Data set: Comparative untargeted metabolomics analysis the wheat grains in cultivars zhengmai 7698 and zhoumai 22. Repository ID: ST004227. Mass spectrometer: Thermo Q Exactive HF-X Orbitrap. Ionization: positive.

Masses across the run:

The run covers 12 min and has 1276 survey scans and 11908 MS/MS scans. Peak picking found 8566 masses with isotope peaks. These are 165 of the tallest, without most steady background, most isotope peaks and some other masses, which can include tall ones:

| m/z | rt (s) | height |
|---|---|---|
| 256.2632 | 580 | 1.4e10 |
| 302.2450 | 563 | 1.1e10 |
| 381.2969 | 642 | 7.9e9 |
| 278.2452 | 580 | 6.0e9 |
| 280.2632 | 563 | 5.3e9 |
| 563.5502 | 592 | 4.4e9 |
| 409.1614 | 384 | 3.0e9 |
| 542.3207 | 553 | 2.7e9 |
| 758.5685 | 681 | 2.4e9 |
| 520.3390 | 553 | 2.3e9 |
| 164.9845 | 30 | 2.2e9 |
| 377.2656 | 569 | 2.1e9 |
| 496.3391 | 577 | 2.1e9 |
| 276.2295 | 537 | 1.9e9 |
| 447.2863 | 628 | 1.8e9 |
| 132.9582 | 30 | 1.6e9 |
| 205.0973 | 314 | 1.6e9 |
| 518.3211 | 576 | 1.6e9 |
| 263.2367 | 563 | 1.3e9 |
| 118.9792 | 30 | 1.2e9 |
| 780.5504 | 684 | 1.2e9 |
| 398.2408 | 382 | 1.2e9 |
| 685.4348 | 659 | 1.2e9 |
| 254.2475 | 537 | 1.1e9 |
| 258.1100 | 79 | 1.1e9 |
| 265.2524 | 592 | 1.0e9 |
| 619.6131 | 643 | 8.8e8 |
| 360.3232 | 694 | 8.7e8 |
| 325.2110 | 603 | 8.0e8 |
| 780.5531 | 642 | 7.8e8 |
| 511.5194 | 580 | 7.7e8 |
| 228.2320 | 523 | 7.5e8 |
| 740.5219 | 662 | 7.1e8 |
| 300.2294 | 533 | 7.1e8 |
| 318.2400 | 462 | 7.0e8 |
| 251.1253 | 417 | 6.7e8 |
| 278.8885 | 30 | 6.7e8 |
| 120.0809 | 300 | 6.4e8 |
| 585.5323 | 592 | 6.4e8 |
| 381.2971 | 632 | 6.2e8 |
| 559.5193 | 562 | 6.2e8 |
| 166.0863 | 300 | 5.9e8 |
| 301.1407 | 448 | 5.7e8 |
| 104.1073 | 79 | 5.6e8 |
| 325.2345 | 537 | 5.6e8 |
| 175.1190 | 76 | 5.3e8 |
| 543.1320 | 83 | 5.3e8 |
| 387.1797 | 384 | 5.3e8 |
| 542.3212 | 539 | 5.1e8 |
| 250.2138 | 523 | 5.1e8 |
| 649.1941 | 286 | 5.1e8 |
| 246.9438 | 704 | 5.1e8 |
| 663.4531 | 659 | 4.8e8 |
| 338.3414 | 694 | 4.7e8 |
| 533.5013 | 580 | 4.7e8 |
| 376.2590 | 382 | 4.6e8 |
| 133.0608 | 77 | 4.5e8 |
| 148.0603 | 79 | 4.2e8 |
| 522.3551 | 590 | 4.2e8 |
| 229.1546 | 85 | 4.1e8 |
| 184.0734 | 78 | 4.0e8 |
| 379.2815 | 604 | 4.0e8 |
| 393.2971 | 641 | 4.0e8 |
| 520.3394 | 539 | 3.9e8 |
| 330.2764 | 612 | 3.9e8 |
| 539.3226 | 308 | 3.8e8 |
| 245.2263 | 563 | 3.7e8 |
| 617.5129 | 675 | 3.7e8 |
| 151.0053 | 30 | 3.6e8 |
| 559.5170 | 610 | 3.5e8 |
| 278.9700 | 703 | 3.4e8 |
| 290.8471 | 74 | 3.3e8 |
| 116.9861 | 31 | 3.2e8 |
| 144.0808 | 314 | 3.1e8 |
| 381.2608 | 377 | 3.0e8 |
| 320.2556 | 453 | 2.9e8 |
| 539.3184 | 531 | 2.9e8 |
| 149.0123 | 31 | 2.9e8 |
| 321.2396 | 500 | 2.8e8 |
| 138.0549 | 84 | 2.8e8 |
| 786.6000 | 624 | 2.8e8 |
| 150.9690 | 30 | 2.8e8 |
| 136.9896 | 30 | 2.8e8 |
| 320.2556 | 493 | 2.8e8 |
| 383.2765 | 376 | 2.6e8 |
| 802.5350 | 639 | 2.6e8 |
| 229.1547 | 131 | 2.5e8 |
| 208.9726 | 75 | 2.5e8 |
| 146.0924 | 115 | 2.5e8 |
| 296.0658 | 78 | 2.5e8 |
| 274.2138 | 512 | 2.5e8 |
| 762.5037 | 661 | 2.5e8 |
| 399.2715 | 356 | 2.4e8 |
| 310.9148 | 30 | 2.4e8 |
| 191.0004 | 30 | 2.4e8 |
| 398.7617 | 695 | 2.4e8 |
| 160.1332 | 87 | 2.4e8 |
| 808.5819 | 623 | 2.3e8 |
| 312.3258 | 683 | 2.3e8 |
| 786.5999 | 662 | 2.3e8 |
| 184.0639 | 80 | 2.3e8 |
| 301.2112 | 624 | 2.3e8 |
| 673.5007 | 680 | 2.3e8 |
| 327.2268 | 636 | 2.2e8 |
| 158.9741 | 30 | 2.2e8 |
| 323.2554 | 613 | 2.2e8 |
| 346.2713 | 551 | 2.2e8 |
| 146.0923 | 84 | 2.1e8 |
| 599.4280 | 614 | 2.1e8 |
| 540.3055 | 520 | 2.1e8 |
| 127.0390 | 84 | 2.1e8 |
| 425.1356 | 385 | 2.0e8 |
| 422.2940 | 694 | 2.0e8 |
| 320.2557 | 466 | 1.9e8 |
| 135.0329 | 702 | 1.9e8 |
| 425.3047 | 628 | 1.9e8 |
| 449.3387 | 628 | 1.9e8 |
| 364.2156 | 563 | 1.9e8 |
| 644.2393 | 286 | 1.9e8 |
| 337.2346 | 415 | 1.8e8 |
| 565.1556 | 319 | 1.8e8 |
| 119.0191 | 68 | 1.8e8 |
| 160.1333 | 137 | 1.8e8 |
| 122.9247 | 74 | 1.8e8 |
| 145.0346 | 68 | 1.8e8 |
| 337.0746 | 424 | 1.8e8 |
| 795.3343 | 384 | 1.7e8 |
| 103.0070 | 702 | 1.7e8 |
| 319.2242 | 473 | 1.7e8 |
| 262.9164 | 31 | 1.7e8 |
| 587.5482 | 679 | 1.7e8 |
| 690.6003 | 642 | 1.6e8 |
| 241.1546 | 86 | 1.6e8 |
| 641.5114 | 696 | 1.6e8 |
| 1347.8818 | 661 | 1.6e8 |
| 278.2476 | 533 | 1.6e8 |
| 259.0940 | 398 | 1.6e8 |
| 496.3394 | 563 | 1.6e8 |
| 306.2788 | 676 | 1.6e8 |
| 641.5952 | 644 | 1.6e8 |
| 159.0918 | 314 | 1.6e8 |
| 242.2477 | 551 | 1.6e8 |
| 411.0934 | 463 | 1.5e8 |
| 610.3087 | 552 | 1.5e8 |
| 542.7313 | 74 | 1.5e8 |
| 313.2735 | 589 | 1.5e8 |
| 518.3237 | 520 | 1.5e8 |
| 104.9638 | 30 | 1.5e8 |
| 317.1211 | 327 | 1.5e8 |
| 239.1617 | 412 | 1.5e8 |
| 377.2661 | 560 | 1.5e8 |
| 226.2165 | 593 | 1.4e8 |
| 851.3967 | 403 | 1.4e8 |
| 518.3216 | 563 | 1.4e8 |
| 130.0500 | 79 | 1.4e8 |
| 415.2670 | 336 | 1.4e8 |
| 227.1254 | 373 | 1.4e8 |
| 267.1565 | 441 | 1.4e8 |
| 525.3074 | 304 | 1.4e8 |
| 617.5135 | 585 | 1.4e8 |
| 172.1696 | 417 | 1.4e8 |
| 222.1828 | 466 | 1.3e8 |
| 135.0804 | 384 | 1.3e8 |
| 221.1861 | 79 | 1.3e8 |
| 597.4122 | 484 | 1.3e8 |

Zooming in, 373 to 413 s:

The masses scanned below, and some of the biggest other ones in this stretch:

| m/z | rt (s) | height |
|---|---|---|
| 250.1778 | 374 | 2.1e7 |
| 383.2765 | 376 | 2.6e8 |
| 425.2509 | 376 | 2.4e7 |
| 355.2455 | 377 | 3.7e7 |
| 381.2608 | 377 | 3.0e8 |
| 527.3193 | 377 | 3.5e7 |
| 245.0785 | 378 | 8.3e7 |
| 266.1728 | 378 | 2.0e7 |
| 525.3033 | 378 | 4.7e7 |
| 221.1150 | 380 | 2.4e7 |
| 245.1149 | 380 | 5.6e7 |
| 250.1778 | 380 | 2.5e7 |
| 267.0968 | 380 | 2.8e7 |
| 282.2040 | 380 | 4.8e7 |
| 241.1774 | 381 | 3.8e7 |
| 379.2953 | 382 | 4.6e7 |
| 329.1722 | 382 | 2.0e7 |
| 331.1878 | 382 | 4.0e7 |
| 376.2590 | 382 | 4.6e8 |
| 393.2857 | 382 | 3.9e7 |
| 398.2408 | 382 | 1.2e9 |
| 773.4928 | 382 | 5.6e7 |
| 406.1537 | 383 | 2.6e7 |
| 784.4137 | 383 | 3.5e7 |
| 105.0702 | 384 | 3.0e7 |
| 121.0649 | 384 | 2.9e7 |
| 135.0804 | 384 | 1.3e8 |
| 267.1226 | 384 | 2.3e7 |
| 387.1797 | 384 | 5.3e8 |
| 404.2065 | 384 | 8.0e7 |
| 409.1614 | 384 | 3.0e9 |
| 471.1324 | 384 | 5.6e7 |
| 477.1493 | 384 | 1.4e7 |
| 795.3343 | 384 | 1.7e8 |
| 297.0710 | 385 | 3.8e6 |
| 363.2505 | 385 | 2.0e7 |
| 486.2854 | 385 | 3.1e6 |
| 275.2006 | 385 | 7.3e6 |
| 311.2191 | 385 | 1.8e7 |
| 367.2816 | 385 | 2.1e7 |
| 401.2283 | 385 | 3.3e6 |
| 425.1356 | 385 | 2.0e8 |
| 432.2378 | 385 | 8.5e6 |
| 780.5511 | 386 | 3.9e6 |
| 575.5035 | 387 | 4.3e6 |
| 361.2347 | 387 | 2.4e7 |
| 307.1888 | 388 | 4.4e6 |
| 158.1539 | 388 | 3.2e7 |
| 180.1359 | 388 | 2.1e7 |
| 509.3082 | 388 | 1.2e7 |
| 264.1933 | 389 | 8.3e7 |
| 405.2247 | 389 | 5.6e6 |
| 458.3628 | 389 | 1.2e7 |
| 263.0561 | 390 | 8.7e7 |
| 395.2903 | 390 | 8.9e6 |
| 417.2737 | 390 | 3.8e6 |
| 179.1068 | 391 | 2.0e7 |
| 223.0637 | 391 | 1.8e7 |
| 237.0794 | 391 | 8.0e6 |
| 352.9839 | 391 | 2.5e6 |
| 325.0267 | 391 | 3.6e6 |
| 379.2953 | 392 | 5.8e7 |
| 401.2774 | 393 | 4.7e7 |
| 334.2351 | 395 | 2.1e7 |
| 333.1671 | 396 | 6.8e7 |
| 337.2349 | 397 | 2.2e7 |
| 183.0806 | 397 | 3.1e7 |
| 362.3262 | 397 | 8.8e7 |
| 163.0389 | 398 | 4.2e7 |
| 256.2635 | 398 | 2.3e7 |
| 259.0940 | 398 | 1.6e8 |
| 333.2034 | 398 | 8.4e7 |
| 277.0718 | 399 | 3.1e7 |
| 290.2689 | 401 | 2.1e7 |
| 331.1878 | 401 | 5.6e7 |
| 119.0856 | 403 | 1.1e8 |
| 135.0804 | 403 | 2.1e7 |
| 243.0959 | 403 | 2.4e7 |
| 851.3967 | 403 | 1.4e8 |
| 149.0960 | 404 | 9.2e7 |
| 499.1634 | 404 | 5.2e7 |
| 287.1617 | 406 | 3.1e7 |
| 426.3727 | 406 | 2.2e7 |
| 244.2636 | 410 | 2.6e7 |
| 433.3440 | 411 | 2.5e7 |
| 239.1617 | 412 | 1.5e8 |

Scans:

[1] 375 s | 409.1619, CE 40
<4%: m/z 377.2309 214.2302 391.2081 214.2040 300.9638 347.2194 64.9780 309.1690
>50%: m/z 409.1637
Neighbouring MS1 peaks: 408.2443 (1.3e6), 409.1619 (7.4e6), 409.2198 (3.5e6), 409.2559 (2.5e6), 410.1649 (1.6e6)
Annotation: Ion formula probably C22H26NaO6+. A better scan would help confirm this.

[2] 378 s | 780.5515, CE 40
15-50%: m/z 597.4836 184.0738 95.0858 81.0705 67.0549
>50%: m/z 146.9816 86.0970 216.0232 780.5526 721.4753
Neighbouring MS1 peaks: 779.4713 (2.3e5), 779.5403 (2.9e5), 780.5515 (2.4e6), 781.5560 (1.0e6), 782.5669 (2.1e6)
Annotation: Ion C42H80NNaO8P+, likely [M+Na]+ of C42H80NO8P; structure open.

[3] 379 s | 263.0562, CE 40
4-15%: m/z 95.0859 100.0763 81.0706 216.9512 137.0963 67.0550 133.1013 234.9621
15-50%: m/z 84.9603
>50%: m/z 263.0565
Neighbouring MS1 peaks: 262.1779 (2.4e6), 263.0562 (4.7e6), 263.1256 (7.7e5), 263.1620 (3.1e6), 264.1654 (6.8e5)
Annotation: Small ions: 100.0763 C5H10NO+, 67.0550 C5H7+. The spectrum may be mixed.

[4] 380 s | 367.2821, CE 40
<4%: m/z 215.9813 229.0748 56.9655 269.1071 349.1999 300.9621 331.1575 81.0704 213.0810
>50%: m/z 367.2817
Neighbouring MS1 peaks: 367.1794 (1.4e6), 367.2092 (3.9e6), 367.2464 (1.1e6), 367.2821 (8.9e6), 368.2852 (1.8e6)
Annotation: Ion formula C20H40NaO4+; adduct and structure open. Another ion of the same compound would help confirm this.

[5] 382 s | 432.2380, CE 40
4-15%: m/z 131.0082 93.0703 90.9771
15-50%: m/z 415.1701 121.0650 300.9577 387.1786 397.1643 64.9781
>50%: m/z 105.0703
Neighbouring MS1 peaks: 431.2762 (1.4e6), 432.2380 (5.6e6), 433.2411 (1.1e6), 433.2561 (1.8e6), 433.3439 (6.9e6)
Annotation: Ion formula probably C24H34NO6+.

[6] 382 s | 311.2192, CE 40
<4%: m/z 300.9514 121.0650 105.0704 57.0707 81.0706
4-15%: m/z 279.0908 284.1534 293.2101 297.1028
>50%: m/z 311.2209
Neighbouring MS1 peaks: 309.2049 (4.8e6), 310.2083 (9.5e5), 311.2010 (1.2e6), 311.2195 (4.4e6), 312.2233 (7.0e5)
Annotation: Neutral losses: H2O to 293.2101. Small ions: 105.0704 C8H9+, 81.0706 C6H9+, 57.0707 C4H9+.

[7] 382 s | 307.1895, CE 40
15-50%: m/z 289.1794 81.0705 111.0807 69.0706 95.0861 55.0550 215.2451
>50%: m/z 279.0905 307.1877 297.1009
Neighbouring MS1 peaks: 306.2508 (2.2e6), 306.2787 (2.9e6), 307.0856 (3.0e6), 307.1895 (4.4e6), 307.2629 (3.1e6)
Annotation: Neutral losses: H2O to 289.1794. Small ions: 111.0807 C7H11O+, 95.0861 C7H11+, 81.0705 C6H9+, 69.0706 C5H9+, 55.0550 C4H7+. The spectrum may be mixed.

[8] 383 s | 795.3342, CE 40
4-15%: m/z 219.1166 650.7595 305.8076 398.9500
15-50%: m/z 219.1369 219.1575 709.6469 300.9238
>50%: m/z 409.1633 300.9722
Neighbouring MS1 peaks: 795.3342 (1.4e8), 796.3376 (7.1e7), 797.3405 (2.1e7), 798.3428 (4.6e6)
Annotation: Comes out with scan 1, and the two masses fit one molecule, C22H26O6, as [M+Na]+ there and [2M+Na]+ here. The ion is then C44H52NaO12+.

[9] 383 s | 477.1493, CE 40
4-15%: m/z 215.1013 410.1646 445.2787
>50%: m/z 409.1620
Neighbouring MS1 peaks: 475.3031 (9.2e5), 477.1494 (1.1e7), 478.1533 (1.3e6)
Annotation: Unknown.

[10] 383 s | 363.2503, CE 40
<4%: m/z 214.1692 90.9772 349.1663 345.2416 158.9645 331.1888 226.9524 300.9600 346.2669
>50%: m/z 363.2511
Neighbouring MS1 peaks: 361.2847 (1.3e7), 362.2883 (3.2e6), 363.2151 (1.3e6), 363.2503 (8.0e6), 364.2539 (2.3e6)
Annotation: Neutral losses: H2O to 345.2416. Ion formula C20H36NaO4+; adduct and structure open. Another ion of the same compound would help confirm this.

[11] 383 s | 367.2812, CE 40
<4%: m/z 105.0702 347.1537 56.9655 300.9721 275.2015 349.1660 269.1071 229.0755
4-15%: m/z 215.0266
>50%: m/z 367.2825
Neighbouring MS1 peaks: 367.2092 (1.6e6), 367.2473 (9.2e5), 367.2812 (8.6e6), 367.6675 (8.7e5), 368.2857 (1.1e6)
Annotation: Ion formula probably C20H40NaO4+. Another ion of the same compound would help confirm this.

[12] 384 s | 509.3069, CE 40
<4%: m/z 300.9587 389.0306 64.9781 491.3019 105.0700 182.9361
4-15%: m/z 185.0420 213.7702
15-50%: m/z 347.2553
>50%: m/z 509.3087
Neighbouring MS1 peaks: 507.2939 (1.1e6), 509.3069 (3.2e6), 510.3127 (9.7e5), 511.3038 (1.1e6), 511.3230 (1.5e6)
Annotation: Neutral losses: C6H10O5 to 347.2553. Ion C26H46NaO8+, likely [M+Na]+ of C26H46O8; structure open. A better scan would help confirm this.

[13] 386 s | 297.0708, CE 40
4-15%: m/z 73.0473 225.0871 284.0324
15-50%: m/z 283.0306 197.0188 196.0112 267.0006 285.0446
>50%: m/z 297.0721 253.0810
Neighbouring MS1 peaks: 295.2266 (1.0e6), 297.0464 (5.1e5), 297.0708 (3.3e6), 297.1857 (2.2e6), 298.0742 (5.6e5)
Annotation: Neutral losses: CO2 to 253.0810.

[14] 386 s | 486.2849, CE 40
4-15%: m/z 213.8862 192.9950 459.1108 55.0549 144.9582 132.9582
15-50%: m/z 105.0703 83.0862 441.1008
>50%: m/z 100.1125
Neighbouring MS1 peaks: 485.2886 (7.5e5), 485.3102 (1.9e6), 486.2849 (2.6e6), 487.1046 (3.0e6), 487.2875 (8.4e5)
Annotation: Small ions: 105.0703 C8H9+, 100.1125 C6H14N+, 83.0862 C6H11+, 55.0549 C4H7+.

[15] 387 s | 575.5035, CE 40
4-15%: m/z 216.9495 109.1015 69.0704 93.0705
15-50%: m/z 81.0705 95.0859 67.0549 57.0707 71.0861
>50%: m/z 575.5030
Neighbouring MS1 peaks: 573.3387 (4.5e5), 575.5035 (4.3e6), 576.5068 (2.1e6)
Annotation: Ion C37H67O4+, likely [M+H-H2O]+ of C37H68O5; structure open. Class: Glycerolipids.

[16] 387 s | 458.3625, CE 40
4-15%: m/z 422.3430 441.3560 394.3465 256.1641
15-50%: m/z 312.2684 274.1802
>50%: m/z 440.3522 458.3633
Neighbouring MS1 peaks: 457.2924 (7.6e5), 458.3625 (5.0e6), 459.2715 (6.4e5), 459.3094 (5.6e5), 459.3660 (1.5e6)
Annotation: Neutral losses: H2O to 440.3522. Ion formula probably C29H48NO3+. A better scan would help confirm this.

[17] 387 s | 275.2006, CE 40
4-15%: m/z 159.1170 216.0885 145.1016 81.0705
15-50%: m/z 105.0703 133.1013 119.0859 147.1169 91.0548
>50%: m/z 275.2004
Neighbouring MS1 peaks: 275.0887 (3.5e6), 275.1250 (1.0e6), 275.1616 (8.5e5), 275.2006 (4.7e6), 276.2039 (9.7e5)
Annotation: Peaks explained: 133.1013 C10H13+, 119.0859 C9H11+, 105.0703 C8H9+. Ion formula C18H27O2+; adduct and structure open. Class: Fatty Acyls.

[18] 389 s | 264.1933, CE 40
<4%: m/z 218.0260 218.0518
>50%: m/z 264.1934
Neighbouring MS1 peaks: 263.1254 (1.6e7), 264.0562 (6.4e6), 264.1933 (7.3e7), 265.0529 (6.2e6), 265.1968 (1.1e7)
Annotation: Ion formula C14H27NNaO2+; adduct and structure open. Another ion of the same compound would help confirm this.

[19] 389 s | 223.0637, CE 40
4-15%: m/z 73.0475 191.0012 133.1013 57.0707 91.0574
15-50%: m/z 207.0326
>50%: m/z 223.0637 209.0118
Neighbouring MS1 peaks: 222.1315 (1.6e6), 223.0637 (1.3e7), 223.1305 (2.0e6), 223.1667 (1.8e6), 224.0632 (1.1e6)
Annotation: Small ions: 57.0707 C4H9+.

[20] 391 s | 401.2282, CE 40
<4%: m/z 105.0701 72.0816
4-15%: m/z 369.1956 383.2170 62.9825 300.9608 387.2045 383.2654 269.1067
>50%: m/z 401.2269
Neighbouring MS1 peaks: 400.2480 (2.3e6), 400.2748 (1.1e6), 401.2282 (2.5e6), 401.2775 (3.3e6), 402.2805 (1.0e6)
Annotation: Small ions: 105.0701 C8H9+, 72.0816 C4H10N+. The spectrum may be mixed.

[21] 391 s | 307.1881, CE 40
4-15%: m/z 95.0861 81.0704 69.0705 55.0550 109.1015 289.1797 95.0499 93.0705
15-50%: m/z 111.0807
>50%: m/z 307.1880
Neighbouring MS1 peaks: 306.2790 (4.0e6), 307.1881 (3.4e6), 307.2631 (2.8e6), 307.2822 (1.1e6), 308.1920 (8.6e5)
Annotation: Small ions: 111.0807 C7H11O+, 95.0861 C7H11+, 81.0704 C6H9+, 69.0705 C5H9+, 55.0550 C4H7+. The spectrum may be mixed.

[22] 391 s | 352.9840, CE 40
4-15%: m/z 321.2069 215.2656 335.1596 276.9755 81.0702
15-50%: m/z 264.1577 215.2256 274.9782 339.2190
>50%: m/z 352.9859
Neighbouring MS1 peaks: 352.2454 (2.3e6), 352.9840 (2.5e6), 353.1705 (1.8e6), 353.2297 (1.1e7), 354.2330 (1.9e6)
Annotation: Reads as inorganic or metal-containing ion. A better scan would help confirm this. The spectrum may be mixed.

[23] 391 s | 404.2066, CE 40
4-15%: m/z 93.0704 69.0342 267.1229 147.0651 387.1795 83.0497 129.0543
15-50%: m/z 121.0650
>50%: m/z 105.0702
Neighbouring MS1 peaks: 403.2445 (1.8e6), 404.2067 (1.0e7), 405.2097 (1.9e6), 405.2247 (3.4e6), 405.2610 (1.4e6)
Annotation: This mass peaks at the same time as that of scan 1, and together they fit one molecule, C22H26O6, as [M+Na]+ there and [M+NH4]+ here. That would make the ion C22H30NO6+.
Structure candidates for C22H26O6 [M+NH4]+, most likely first:
Cc1ccc(C2OC3COC(c4ccc(C)cc4)OC3C(C(O)CO)O2)cc1: 0.47
Cc1ccc(C2OCC(C(O)C(O)C3COC(c4ccc(C)cc4)O3)O2)cc1: 0.09
Cc1ccccc1C1OC2COC(c3ccccc3C)OC2C(C(O)CO)O1: 0.04
Cc1ccc(C2OCC(C3OC(c4ccc(C)cc4)OC3C(O)CO)O2)cc1: 0.03
other: 0.37

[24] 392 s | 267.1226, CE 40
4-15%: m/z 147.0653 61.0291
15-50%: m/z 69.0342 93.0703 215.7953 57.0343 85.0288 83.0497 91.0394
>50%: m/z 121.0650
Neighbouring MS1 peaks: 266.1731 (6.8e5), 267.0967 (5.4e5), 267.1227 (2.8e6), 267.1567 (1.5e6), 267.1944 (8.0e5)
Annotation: Fragments: 121.0650 C8H9O+, 93.0703 C7H9+, 85.0288 C4H5O2+, 83.0497 C5H7O+, 69.0342 C4H5O+, 57.0343 C3H5O+. Ion formula C14H19O5+; adduct and structure open.
Structure candidates for C14H20O6 [M+H-H2O]+, most likely first:
Cc1ccc(C2OC(CO)C(O)C(C(O)CO)O2)cc1: 0.06
Cc1ccc(C2OCC(O)C(C(O)C(O)CO)O2)cc1: 0.06
other: 0.88

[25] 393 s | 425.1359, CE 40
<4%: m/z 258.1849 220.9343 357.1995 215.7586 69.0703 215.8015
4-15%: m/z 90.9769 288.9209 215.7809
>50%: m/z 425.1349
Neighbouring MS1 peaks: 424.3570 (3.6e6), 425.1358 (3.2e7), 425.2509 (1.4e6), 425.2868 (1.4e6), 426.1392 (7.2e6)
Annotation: Ion formula C22H26KO6+; adduct and structure open. Another ion of the same compound would help confirm this.

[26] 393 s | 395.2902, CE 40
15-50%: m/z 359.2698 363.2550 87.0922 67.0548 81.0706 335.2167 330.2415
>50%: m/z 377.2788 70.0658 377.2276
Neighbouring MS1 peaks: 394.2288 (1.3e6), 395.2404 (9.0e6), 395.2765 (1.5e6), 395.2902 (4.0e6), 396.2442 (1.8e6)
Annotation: Neutral losses: 2 H2O to 359.2698. Ion formula probably C22H39N2O4+. The spectrum may be mixed.

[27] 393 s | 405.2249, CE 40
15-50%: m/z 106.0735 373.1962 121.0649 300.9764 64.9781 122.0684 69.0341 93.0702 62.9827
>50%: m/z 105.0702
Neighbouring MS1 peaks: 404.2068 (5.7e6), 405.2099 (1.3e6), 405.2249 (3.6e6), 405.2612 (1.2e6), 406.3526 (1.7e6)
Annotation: Small ions: 105.0702 C8H9+, 93.0702 C7H9+, 69.0341 C4H5O+.

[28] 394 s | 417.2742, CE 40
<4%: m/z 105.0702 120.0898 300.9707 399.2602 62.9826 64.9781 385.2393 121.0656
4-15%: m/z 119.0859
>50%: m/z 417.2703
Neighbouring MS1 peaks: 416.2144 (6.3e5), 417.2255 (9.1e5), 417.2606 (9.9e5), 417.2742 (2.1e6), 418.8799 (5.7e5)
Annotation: Small ions: 121.0656 C8H9O+, 119.0859 C9H11+, 105.0702 C8H9+. The spectrum may be mixed.

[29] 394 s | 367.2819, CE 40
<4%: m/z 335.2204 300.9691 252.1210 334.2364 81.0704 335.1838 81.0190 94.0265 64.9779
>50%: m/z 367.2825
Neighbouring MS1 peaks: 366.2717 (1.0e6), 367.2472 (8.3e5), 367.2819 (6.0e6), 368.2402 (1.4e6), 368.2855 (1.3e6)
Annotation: Ion formula C20H40NaO4+; adduct and structure open. Another ion of the same compound would help confirm this.

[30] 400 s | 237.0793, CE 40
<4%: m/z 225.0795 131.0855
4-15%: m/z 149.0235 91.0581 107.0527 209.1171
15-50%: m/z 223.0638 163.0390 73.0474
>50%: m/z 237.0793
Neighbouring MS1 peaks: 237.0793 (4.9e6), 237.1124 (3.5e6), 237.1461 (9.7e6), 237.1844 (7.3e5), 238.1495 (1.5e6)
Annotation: Reads as siloxane background ion. A better scan would help confirm this. The spectrum may be mixed.

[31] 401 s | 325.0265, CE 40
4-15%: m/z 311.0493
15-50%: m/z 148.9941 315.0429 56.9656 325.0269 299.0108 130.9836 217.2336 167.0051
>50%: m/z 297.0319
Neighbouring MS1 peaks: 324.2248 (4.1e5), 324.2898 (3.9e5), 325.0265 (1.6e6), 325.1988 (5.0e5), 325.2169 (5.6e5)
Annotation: Reads as calcium adduct ion (CaC9H17O8S+). The spectrum may be mixed.

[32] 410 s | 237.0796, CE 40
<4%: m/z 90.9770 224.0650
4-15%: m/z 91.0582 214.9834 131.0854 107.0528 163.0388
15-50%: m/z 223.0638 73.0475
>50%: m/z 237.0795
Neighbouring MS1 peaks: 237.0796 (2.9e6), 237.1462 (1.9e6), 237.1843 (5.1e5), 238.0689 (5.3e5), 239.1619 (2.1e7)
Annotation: Reads as siloxane background ion. The spectrum may be mixed.

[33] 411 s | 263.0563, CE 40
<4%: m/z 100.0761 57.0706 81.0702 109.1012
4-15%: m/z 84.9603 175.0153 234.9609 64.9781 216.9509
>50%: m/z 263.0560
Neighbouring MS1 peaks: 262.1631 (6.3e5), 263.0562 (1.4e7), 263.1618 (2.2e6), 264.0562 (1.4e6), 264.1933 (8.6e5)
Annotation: Small ions: 100.0761 C5H10NO+, 57.0706 C4H9+.

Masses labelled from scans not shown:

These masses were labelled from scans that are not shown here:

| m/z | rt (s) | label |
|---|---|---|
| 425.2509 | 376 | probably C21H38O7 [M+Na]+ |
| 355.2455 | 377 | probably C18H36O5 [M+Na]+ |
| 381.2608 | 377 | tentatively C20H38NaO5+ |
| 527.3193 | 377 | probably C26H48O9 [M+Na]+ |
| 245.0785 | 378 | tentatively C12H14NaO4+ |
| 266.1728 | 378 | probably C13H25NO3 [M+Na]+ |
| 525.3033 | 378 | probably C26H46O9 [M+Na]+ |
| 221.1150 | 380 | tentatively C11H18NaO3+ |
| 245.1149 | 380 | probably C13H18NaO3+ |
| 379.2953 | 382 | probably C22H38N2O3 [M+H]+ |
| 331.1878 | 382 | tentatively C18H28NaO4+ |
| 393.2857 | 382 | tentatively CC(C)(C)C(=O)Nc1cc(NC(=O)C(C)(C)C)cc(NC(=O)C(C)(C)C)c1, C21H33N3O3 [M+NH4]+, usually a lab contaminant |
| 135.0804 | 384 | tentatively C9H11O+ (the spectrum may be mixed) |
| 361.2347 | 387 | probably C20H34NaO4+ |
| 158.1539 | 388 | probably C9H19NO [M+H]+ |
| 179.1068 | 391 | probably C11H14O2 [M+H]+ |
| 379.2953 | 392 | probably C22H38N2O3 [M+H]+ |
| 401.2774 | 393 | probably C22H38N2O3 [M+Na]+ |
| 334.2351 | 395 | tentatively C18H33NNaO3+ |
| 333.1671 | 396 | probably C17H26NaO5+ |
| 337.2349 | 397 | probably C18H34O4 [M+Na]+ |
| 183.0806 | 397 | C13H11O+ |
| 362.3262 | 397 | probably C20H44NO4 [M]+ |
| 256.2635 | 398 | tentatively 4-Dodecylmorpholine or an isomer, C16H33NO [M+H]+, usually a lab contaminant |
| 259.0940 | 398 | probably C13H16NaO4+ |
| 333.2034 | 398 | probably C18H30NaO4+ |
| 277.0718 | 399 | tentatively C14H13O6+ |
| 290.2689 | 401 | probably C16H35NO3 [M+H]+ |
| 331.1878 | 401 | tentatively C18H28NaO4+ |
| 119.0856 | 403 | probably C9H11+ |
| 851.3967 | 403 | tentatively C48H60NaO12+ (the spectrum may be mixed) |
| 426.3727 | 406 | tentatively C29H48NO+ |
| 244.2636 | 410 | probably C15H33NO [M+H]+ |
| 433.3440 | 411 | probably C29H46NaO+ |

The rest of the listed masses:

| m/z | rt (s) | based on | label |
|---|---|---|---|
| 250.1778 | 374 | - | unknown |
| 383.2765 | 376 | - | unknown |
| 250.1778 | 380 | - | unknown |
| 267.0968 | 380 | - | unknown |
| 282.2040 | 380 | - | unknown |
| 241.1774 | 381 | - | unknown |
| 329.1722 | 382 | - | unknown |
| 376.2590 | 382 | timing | probably [M+H]+ of the molecule that gives 393.2857 (C21H33N3O3), usually a lab contaminant |
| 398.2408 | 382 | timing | probably [M+Na]+ of the molecule that gives 393.2857 (C21H33N3O3), usually a lab contaminant |
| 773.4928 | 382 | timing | probably [2M+Na]+ of the molecule that gives 393.2857 (C21H33N3O3), usually a lab contaminant |
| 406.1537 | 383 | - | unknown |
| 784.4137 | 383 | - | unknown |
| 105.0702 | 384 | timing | probably an in-source fragment of the molecule that gives 404.2065 (C22H26O6) |
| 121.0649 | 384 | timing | probably an in-source fragment of the molecule that gives 404.2065 (C22H26O6) |
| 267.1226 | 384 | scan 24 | C14H19O5+ |
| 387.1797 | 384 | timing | probably [M+H]+ of the molecule that gives 404.2065 (C22H26O6) |
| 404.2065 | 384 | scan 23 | probably C22H26O6 [M+NH4]+ |
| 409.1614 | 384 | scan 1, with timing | probably [M+Na]+ of the molecule that gives 404.2065 (C22H26O6) |
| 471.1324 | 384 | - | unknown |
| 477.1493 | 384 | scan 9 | unknown |
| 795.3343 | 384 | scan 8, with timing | probably [2M+Na]+ of the molecule that gives 404.2065 (C22H26O6) |
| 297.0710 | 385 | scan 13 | unknown |
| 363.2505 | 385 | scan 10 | probably C20H36NaO4+ |
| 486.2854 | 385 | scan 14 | unknown |
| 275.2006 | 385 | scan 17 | C18H27O2+ |
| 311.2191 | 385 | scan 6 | unknown |
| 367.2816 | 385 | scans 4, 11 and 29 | probably C20H40NaO4+ |
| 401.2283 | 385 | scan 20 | unknown |
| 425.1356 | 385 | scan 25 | probably C22H26KO6+ |
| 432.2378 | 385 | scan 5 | tentatively C24H34NO6+ |
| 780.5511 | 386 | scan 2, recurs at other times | probably C42H80NO8P [M+Na]+ (perhaps background, or a peak's tail) |
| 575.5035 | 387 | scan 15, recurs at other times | probably C37H68O5 [M+H-H2O]+ (perhaps background, or a peak's tail) |
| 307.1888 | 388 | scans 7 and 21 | unknown |
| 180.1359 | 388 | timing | probably [M+Na]+ of the molecule that gives 158.1539 (C9H19NO) |
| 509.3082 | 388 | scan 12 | probably C26H46O8 [M+Na]+ |
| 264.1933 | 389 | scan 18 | probably C14H27NNaO2+ |
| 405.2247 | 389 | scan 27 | unknown |
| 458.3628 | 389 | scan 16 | tentatively C29H48NO3+ |
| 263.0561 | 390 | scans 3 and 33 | unknown |
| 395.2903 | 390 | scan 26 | tentatively C22H39N2O4+ (the spectrum may be mixed) |
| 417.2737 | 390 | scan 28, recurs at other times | unknown (perhaps background, or a peak's tail) |
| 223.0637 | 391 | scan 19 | unknown |
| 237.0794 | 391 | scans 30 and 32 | probably a siloxane background ion |
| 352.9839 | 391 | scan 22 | probably an inorganic or metal-containing ion |
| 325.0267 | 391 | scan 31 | probably a calcium adduct ion |
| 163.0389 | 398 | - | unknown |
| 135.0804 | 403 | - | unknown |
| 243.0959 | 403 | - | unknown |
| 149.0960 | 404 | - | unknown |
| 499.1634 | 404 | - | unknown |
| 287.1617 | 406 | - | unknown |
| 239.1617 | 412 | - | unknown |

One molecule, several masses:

- At 382 s, 4 masses probably come from one molecule, tentatively CC(C)(C)C(=O)Nc1cc(NC(=O)C(C)(C)C)cc(NC(=O)C(C)(C)C)c1 (C21H33N3O3), usually a lab contaminant: 393.2857 [M+NH4]+, 376.2590 [M+H]+, 398.2408 [M+Na]+ and 773.4928 [2M+Na]+.
- At 384 s, 6 masses probably come from one molecule, C22H26O6: 404.2065 [M+NH4]+, 387.1797 [M+H]+, 409.1614 [M+Na]+, 795.3343 [2M+Na]+, 105.0702 fragment and 121.0649 fragment.
- At 388 s, 2 masses probably come from one molecule, C9H19NO: 158.1539 [M+H]+ and 180.1359 [M+Na]+.